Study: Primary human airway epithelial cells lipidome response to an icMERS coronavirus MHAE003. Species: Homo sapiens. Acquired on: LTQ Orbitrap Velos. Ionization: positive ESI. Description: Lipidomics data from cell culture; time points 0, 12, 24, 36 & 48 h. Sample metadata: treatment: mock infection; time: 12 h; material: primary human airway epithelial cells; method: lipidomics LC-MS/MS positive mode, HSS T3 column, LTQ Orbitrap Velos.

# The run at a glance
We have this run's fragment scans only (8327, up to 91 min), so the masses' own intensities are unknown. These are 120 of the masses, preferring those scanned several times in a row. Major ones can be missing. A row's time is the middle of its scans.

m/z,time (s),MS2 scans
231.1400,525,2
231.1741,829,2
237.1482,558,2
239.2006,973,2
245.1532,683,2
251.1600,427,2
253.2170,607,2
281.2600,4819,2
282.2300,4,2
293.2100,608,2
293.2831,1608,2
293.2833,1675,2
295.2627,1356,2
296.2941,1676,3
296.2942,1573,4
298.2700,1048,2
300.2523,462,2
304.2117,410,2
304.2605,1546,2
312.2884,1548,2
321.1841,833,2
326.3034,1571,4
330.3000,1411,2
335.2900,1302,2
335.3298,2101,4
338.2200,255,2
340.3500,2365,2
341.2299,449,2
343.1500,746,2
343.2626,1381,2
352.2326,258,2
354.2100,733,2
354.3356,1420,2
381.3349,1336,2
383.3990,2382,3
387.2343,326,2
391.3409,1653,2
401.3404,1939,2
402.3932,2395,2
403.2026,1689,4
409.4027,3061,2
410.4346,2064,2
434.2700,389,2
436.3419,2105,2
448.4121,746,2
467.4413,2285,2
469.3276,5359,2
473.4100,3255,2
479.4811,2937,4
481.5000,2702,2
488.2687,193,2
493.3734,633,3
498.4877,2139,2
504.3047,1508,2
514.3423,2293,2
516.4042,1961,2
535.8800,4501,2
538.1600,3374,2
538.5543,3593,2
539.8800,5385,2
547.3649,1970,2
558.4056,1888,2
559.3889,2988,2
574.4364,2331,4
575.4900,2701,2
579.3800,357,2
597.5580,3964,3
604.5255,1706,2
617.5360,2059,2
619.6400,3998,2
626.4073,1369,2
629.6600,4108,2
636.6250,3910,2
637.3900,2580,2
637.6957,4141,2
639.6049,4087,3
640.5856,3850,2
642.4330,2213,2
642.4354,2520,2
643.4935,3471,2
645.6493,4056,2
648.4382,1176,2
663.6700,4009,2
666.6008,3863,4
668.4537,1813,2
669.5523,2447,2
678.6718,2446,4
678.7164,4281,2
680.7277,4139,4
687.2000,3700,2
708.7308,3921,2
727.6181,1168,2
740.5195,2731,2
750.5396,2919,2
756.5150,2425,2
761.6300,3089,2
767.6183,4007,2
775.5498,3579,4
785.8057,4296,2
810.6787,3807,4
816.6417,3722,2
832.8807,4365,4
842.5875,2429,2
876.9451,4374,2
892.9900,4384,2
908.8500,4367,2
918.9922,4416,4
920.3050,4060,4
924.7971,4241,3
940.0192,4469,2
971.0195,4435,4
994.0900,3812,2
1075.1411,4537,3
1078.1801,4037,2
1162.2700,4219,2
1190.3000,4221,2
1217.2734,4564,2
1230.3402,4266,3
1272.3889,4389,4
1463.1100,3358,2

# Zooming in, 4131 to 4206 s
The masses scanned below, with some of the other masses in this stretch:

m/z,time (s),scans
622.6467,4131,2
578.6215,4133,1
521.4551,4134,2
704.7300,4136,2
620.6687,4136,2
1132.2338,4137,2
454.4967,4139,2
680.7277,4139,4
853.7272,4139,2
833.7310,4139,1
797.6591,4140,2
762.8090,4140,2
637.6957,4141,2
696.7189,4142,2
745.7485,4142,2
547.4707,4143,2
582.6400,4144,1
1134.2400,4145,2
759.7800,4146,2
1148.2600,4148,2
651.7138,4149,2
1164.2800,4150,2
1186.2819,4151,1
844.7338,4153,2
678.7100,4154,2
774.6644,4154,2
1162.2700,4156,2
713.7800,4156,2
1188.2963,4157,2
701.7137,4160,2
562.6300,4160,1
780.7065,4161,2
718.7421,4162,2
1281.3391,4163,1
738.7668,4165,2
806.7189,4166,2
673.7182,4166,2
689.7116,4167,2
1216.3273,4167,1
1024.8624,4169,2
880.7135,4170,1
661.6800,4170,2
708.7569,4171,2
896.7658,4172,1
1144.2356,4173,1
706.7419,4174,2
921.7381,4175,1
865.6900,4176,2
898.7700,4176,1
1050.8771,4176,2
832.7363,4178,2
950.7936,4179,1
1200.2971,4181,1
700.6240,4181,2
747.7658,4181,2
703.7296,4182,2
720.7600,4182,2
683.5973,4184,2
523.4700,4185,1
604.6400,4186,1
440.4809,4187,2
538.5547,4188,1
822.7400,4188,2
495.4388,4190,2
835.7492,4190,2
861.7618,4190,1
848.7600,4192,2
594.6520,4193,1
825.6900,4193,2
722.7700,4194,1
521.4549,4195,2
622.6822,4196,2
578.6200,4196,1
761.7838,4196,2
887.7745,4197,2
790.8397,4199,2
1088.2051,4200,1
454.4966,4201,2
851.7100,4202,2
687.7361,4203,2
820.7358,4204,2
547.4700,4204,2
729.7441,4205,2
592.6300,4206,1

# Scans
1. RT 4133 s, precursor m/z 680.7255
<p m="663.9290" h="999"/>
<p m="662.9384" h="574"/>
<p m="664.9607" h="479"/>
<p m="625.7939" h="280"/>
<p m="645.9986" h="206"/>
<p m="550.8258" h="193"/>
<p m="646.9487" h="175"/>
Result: Reads as inorganic or metal-containing ion. This scan alone may not settle the call. Estimated probability 0.72.

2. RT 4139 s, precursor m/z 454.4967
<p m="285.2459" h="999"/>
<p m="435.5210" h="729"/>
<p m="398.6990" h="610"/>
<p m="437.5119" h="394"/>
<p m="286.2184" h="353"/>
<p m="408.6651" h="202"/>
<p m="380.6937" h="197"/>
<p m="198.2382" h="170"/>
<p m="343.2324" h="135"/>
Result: Ion formula probably C30H64NO+. This scan alone may not settle the call.

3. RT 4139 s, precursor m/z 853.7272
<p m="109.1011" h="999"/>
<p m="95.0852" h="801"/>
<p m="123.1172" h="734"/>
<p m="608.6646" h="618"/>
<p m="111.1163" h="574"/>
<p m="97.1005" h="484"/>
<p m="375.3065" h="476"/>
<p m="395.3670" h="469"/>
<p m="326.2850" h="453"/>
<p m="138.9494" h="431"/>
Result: Ion formula probably C55H97O6+.

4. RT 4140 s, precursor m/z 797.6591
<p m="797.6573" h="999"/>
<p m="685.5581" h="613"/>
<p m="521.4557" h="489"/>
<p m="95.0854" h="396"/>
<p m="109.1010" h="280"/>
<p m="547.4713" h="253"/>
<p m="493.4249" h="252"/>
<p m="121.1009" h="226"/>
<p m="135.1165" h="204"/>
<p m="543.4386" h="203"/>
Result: Ion formula C49H90NaO6+; adduct and structure open. Estimated probability 0.91.
Fragment ions: m/z 797.6573 precursor; m/z 493.4249 C31H57O4+; m/z 135.1165 C10H15+; m/z 121.1009 C9H13+; m/z 109.1010 C8H13+; m/z 95.0854 C7H11+

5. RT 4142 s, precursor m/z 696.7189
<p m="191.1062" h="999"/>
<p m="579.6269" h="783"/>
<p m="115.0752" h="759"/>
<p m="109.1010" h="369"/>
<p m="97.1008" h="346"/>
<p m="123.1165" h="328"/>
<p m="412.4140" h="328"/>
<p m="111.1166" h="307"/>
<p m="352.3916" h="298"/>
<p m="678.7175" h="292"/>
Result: Small ions: 123.1165 C9H15+, 111.1166 C8H15+, 109.1010 C8H13+, 97.1008 C7H13+. Ranked ion formulas (unconfirmed): C45H94NO3+, score 0.44. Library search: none.

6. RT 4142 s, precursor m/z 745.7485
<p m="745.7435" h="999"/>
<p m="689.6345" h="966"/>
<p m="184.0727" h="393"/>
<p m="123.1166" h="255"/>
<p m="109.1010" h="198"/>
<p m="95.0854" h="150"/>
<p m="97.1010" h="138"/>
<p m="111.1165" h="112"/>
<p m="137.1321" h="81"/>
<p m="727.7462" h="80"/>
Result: Small ions: 137.1321 C10H17+, 123.1166 C9H15+, 111.1165 C8H15+, 109.1010 C8H13+, 97.1010 C7H13+, 95.0854 C7H11+. No formula scored well. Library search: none.

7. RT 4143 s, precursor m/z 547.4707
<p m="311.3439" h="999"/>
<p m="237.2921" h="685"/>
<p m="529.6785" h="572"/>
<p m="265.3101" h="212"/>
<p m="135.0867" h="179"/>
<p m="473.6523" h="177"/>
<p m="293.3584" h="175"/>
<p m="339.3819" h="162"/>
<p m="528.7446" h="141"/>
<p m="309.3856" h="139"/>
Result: Ion formula C35H63O4+; adduct and structure open. This scan alone may not settle the call.

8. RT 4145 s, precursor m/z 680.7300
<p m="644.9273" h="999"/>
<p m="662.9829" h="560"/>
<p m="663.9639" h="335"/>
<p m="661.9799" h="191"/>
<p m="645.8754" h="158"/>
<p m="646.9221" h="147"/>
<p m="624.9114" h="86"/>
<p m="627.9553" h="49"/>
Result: Reads as inorganic or metal-containing ion. Estimated probability 0.65.

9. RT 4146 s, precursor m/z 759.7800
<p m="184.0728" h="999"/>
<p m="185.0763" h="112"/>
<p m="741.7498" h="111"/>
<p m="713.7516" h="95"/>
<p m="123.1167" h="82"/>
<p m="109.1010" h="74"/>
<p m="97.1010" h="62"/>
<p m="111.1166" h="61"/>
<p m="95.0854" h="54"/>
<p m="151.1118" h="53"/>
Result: Small ions: 151.1118 C10H15O+, 123.1167 C9H15+, 111.1166 C8H15+, 109.1010 C8H13+, 97.1010 C7H13+, 95.0854 C7H11+. No formula scored well. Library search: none.

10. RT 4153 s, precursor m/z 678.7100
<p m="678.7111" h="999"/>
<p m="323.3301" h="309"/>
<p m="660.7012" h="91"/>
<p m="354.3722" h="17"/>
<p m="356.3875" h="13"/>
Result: Ion formula probably C45H92NO2+. Estimated probability 0.79.
Fragment ions: m/z 678.7111 precursor; m/z 660.7012 C45H90NO+; m/z 356.3875 C23H50NO+; m/z 354.3722 C23H48NO+; m/z 323.3301 C22H43O+

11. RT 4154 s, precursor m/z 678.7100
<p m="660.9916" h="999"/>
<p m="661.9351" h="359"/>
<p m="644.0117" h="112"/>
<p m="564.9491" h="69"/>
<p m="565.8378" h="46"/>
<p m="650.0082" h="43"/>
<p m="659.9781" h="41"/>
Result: Ion formula probably C45H92NO2+. This scan alone may not settle the call.

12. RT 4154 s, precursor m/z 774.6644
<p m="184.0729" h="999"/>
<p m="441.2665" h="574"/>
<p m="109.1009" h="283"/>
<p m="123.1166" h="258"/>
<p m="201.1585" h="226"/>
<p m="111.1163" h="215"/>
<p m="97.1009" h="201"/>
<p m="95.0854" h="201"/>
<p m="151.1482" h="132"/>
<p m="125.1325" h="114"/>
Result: Small ions: 151.1482 C11H19+, 125.1325 C9H17+, 123.1166 C9H15+, 111.1163 C8H15+, 109.1009 C8H13+, 97.1009 C7H13+, 95.0854 C7H11+. No formula scored well. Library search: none.

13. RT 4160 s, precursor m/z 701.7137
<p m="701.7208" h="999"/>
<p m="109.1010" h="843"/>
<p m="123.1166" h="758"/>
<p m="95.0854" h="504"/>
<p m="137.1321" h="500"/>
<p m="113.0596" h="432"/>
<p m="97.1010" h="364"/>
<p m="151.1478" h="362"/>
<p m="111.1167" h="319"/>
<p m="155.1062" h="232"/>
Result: Ranked ion formulas (unconfirmed): C48H93O2+, score 0.58. If C48H93O2+: fragments: 155.1062 C9H15O2+, 151.1478 C11H19+, 137.1321 C10H17+, 123.1166 C9H15+, 113.0596 C6H9O2+, 111.1167 C8H15+, 109.1010 C8H13+, 97.1010 C7H13+, 95.0854 C7H11+. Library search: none.

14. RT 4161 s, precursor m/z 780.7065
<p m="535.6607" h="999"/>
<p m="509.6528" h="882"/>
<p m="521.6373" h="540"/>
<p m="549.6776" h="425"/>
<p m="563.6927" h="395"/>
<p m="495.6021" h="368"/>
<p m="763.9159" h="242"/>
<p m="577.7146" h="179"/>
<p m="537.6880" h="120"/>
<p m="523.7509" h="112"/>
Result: Ion formula C48H94NO6+; adduct and structure open. This scan alone may not settle the call.

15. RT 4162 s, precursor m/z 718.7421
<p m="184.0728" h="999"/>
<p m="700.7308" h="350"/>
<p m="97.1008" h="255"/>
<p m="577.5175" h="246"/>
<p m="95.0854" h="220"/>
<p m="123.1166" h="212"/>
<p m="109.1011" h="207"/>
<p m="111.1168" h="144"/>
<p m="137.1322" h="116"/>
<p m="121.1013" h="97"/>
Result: Precursor loses H2O to 700.7308. Small ions: 137.1322 C10H17+, 123.1166 C9H15+, 121.1013 C9H13+, 111.1168 C8H15+, 109.1011 C8H13+, 97.1008 C7H13+, 95.0854 C7H11+. No formula scored well. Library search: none.

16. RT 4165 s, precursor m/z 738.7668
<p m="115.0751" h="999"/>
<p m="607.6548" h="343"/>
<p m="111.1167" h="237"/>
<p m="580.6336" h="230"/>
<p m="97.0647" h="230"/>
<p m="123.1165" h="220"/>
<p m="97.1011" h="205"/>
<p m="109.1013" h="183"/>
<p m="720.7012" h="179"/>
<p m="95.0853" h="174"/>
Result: Small ions: 123.1165 C9H15+, 111.1167 C8H15+, 109.1013 C8H13+, 97.1011 C7H13+, 95.0853 C7H11+. No formula scored well. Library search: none.

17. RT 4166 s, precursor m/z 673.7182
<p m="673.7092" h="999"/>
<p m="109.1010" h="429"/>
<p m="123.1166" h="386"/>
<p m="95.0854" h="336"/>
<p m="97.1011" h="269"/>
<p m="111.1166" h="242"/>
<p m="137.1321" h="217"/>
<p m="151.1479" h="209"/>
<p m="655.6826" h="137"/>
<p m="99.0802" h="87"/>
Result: Small ions: 151.1479 C11H19+, 137.1321 C10H17+, 123.1166 C9H15+, 111.1166 C8H15+, 109.1010 C8H13+, 97.1011 C7H13+, 95.0854 C7H11+. Ranked ion formulas (unconfirmed): C47H93O+, score 0.48. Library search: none.

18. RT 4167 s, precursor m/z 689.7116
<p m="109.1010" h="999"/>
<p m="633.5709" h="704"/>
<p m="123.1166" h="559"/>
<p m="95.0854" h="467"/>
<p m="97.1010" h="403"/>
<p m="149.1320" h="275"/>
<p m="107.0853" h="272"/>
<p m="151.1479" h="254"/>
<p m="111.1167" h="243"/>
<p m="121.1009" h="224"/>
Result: Small ions: 151.1479 C11H19+, 149.1320 C11H17+, 123.1166 C9H15+, 121.1009 C9H13+, 111.1167 C8H15+, 109.1010 C8H13+, 107.0853 C8H11+, 97.1010 C7H13+, 95.0854 C7H11+. No formula scored well. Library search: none.

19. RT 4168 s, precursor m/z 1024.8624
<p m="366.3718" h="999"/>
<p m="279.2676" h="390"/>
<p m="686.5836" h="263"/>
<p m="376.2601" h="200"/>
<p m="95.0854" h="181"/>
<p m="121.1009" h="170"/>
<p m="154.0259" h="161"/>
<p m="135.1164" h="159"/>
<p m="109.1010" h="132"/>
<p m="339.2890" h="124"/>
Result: Small ions: 135.1164 C10H15+, 121.1009 C9H13+, 109.1010 C8H13+, 95.0854 C7H11+. No formula scored well. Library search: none.

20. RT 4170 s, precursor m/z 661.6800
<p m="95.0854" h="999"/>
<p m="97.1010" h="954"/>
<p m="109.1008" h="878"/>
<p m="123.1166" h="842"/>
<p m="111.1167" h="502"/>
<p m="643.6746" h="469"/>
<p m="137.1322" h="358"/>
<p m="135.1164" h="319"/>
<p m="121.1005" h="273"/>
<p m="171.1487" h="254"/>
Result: Small ions: 137.1322 C10H17+, 135.1164 C10H15+, 123.1166 C9H15+, 121.1005 C9H13+, 111.1167 C8H15+, 109.1008 C8H13+, 97.1010 C7H13+, 95.0854 C7H11+. No formula scored well. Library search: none.

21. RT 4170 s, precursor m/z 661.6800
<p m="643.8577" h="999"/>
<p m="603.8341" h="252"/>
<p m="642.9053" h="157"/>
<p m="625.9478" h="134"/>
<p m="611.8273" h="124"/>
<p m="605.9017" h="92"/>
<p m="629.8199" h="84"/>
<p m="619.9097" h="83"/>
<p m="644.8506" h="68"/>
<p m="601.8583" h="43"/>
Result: Reads as inorganic or metal-containing ion. Estimated probability 0.65.

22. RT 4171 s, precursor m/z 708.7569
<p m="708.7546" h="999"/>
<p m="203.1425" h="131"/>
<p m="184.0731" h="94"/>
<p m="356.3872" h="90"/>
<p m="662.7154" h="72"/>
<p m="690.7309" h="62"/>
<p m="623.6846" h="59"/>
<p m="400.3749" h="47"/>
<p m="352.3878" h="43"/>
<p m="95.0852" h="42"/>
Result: Precursor loses C2H6O to 662.7154. Small ions: 95.0852 C7H11+. No formula scored well. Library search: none.

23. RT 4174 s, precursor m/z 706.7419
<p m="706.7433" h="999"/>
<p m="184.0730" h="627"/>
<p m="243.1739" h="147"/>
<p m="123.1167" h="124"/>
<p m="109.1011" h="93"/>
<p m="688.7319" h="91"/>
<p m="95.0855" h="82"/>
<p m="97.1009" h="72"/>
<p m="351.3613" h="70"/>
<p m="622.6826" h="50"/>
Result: Precursor loses H2O to 688.7319. Small ions: 123.1167 C9H15+, 109.1011 C8H13+, 97.1009 C7H13+, 95.0855 C7H11+. No formula scored well. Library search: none.

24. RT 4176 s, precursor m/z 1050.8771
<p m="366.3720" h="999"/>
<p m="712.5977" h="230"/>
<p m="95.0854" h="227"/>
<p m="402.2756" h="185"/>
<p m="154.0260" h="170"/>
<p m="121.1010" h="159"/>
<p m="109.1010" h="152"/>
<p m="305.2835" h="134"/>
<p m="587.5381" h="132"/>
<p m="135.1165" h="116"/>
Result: Small ions: 135.1165 C10H15+, 121.1010 C9H13+, 109.1010 C8H13+, 95.0854 C7H11+. No formula scored well. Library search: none.

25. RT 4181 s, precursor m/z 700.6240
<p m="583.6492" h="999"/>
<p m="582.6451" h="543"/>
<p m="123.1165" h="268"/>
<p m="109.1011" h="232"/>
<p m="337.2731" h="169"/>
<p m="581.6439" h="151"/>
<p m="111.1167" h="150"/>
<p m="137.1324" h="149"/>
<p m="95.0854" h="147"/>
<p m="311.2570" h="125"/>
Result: Small ions: 137.1324 C10H17+, 123.1165 C9H15+, 111.1167 C8H15+, 109.1011 C8H13+, 95.0854 C7H11+. No formula scored well. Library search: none.

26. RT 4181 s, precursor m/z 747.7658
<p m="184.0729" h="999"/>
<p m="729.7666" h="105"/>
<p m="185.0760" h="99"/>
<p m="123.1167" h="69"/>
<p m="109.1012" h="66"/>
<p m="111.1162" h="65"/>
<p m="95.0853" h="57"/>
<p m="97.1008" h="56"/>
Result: Small ions: 123.1167 C9H15+, 111.1162 C8H15+, 109.1012 C8H13+, 97.1008 C7H13+, 95.0853 C7H11+. No formula scored well. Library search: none.

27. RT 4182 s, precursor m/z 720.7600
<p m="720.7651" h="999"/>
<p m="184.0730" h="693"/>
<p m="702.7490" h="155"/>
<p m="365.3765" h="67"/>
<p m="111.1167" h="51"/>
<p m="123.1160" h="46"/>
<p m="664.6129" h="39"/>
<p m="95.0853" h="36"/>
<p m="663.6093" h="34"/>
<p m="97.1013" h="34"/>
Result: Precursor loses H2O to 702.7490. Small ions: 123.1160 C9H15+, 111.1167 C8H15+, 95.0853 C7H11+. No formula scored well. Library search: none.

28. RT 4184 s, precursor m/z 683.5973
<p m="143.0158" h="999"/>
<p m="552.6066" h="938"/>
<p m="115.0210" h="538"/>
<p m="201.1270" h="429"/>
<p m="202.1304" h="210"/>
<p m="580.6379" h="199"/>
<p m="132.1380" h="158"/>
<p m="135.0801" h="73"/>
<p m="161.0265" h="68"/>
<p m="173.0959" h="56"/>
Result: [M+H]+ of C42H82O4S; a weak lead is octadecyl 3-(3-octadecoxy-3-oxopropyl)sulfanylpropanoate, CCCCCCCCCCCCCCCCCCOC(=O)CCSCCC(=O)OCCCCCCCCCCCCCCCCCC or something close to it. This scan alone may not settle the call. Estimated probability 0.54.
Fragment ions: m/z 201.1270 C14H17O+; m/z 173.0959 C12H13O+; m/z 161.0265 C6H9O3S+; m/z 143.0158 C6H7O2S+; m/z 135.0801 C9H11O+; m/z 115.0210 C5H7OS+

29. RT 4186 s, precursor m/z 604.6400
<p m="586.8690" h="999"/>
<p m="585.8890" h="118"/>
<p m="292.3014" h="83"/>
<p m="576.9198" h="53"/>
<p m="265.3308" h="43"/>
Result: Reads as inorganic or metal-containing ion. Estimated probability 0.65.

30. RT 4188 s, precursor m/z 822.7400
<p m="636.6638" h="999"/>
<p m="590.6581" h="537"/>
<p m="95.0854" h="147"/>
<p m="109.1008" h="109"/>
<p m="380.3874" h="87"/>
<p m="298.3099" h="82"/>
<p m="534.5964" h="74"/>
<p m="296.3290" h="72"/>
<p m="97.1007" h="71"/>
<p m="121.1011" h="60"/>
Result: Small ions: 121.1011 C9H13+, 109.1008 C8H13+, 97.1007 C7H13+, 95.0854 C7H11+. No formula scored well. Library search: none.

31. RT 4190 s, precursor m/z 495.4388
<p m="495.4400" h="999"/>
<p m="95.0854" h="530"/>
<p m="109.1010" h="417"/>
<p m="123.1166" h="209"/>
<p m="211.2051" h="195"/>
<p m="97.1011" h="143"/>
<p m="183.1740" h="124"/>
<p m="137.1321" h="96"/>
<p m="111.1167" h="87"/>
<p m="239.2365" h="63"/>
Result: Ion formula probably C31H59O4+.
Fragment ions: m/z 495.4400 precursor; m/z 239.2365 C16H31O+; m/z 211.2051 C14H27O+; m/z 183.1740 C12H23O+; m/z 137.1321 C10H17+; m/z 123.1166 C9H15+; m/z 111.1167 C8H15+; m/z 109.1010 C8H13+; m/z 97.1011 C7H13+; m/z 95.0854 C7H11+

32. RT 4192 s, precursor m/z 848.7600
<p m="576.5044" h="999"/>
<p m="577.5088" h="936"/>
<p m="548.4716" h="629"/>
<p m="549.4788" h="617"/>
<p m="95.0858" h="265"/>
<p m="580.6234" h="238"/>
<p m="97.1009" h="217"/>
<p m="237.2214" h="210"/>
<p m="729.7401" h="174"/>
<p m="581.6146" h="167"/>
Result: Ion formula probably C53H100NO6+. What was isolated is the M+2 isotope of that ion.

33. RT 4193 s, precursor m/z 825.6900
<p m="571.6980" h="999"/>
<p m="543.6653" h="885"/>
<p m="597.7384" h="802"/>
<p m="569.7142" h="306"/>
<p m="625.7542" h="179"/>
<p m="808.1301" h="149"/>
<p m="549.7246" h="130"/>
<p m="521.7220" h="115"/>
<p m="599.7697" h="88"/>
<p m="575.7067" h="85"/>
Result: Ion formula C51H94NaO6+; adduct and structure open. This scan alone may not settle the call.

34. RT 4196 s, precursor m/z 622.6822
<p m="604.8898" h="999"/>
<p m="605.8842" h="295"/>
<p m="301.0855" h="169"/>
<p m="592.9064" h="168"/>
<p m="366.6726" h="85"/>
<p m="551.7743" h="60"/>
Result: Reads as inorganic or metal-containing ion. Estimated probability 0.65.

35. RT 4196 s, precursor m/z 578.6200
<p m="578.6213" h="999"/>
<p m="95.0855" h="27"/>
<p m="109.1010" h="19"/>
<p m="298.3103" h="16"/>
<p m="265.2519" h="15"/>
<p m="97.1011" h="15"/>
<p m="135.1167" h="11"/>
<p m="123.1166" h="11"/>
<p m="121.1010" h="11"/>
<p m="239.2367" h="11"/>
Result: Ion formula C39H80NO+; adduct and structure open. Estimated probability 0.95.
Fragment ions: m/z 578.6213 precursor; m/z 298.3103 C19H40NO+; m/z 265.2519 C18H33O+; m/z 239.2367 C16H31O+; m/z 135.1167 C10H15+; m/z 123.1166 C9H15+; m/z 121.1010 C9H13+; m/z 109.1010 C8H13+; m/z 97.1011 C7H13+; m/z 95.0855 C7H11+

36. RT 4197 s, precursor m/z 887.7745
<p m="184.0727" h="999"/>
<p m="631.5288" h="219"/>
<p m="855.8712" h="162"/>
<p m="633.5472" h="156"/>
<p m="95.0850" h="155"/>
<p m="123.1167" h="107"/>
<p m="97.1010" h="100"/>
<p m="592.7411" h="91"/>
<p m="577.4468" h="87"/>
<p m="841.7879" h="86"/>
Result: Small ions: 123.1167 C9H15+, 97.1010 C7H13+, 95.0850 C7H11+. No formula scored well. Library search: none.

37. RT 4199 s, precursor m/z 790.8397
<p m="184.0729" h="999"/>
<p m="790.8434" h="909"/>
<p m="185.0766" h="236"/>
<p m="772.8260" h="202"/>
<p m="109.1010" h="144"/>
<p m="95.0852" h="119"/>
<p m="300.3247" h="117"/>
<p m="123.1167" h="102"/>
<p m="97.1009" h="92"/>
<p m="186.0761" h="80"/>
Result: Small ions: 123.1167 C9H15+, 109.1010 C8H13+, 97.1009 C7H13+, 95.0852 C7H11+. No formula scored well. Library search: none.

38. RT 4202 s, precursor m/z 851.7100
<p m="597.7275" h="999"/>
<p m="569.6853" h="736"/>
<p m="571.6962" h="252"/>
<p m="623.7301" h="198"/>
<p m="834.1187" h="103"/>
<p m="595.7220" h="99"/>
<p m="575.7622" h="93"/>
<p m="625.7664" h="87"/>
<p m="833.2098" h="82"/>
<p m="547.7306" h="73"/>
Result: Ion formula C53H96NaO6+; adduct and structure open. This scan alone may not settle the call.

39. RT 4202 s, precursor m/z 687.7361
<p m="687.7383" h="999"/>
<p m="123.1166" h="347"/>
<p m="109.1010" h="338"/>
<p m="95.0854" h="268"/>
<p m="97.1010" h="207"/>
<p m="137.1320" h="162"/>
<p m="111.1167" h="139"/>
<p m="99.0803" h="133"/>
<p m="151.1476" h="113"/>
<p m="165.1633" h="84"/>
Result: Small ions: 165.1633 C12H21+, 151.1476 C11H19+, 137.1320 C10H17+, 123.1166 C9H15+, 111.1167 C8H15+, 109.1010 C8H13+, 97.1010 C7H13+, 95.0854 C7H11+. Ranked ion formulas (unconfirmed): C48H95O+, score 0.42. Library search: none.

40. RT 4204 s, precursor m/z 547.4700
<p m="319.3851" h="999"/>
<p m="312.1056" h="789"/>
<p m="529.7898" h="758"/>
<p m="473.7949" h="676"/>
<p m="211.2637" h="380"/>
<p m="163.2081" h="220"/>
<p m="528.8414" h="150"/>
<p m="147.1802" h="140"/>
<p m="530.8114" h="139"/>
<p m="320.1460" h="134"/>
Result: Ion formula C35H63O4+; adduct and structure open. This scan alone may not settle the call.

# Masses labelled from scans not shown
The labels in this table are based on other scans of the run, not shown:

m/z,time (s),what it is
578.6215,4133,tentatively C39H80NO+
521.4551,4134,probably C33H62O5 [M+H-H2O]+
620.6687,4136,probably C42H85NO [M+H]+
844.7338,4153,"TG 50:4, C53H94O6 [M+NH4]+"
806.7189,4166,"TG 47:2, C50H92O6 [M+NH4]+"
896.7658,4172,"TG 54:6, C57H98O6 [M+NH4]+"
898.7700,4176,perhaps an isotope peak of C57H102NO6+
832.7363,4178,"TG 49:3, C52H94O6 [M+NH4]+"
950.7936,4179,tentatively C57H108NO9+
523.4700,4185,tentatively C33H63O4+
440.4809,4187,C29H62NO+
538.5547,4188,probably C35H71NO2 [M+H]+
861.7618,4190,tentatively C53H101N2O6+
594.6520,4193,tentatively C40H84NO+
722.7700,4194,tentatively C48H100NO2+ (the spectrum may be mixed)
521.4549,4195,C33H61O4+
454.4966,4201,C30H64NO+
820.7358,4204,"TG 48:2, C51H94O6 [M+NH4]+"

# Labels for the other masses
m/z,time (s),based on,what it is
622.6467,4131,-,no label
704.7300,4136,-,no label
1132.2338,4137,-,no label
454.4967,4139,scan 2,tentatively C30H64NO+
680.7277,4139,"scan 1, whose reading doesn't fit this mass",no label
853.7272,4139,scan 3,tentatively C55H97O6+
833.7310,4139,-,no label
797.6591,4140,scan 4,C49H90NaO6+
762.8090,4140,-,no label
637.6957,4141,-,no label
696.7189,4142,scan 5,no label
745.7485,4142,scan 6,no label
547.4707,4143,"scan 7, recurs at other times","probably C35H63O4+ (perhaps background, or a peak's tail)"
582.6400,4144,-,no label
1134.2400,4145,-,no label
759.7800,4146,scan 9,no label
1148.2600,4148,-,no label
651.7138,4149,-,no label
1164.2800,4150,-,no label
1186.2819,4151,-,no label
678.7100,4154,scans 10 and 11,tentatively C45H92NO2+
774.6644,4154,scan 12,no label
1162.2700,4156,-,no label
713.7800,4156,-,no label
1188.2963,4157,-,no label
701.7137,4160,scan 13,no label
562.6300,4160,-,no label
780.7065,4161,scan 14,probably C48H94NO6+
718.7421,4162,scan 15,no label
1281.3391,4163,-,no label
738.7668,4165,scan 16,no label
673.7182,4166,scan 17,no label
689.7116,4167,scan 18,no label
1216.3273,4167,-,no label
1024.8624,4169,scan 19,no label
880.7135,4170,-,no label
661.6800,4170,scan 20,no label
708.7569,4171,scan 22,no label
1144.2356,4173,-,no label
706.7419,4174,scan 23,no label
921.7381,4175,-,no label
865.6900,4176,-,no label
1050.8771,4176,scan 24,no label
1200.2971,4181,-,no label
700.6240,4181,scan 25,no label
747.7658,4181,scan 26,no label
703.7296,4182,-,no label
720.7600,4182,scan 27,no label
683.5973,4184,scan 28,"tentatively octadecyl 3-(3-octadecoxy-3-oxopropyl)sulfanylpropanoate or an isomer, C42H82O4S [M+H]+, usually a lab contaminant"
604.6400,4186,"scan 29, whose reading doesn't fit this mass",no label
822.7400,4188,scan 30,no label
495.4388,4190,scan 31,tentatively C31H59O4+
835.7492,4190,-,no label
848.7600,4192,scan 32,perhaps an isotope peak of C53H100NO6+
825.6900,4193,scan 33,probably C51H94NaO6+
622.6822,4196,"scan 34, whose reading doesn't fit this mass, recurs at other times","no label (perhaps background, or a peak's tail)"
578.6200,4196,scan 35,C39H80NO+
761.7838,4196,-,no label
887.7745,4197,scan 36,no label
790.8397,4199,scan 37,no label
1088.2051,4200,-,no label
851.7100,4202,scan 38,probably C53H96NaO6+
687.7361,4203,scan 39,no label
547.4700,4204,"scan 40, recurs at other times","probably C35H63O4+ (perhaps background, or a peak's tail)"
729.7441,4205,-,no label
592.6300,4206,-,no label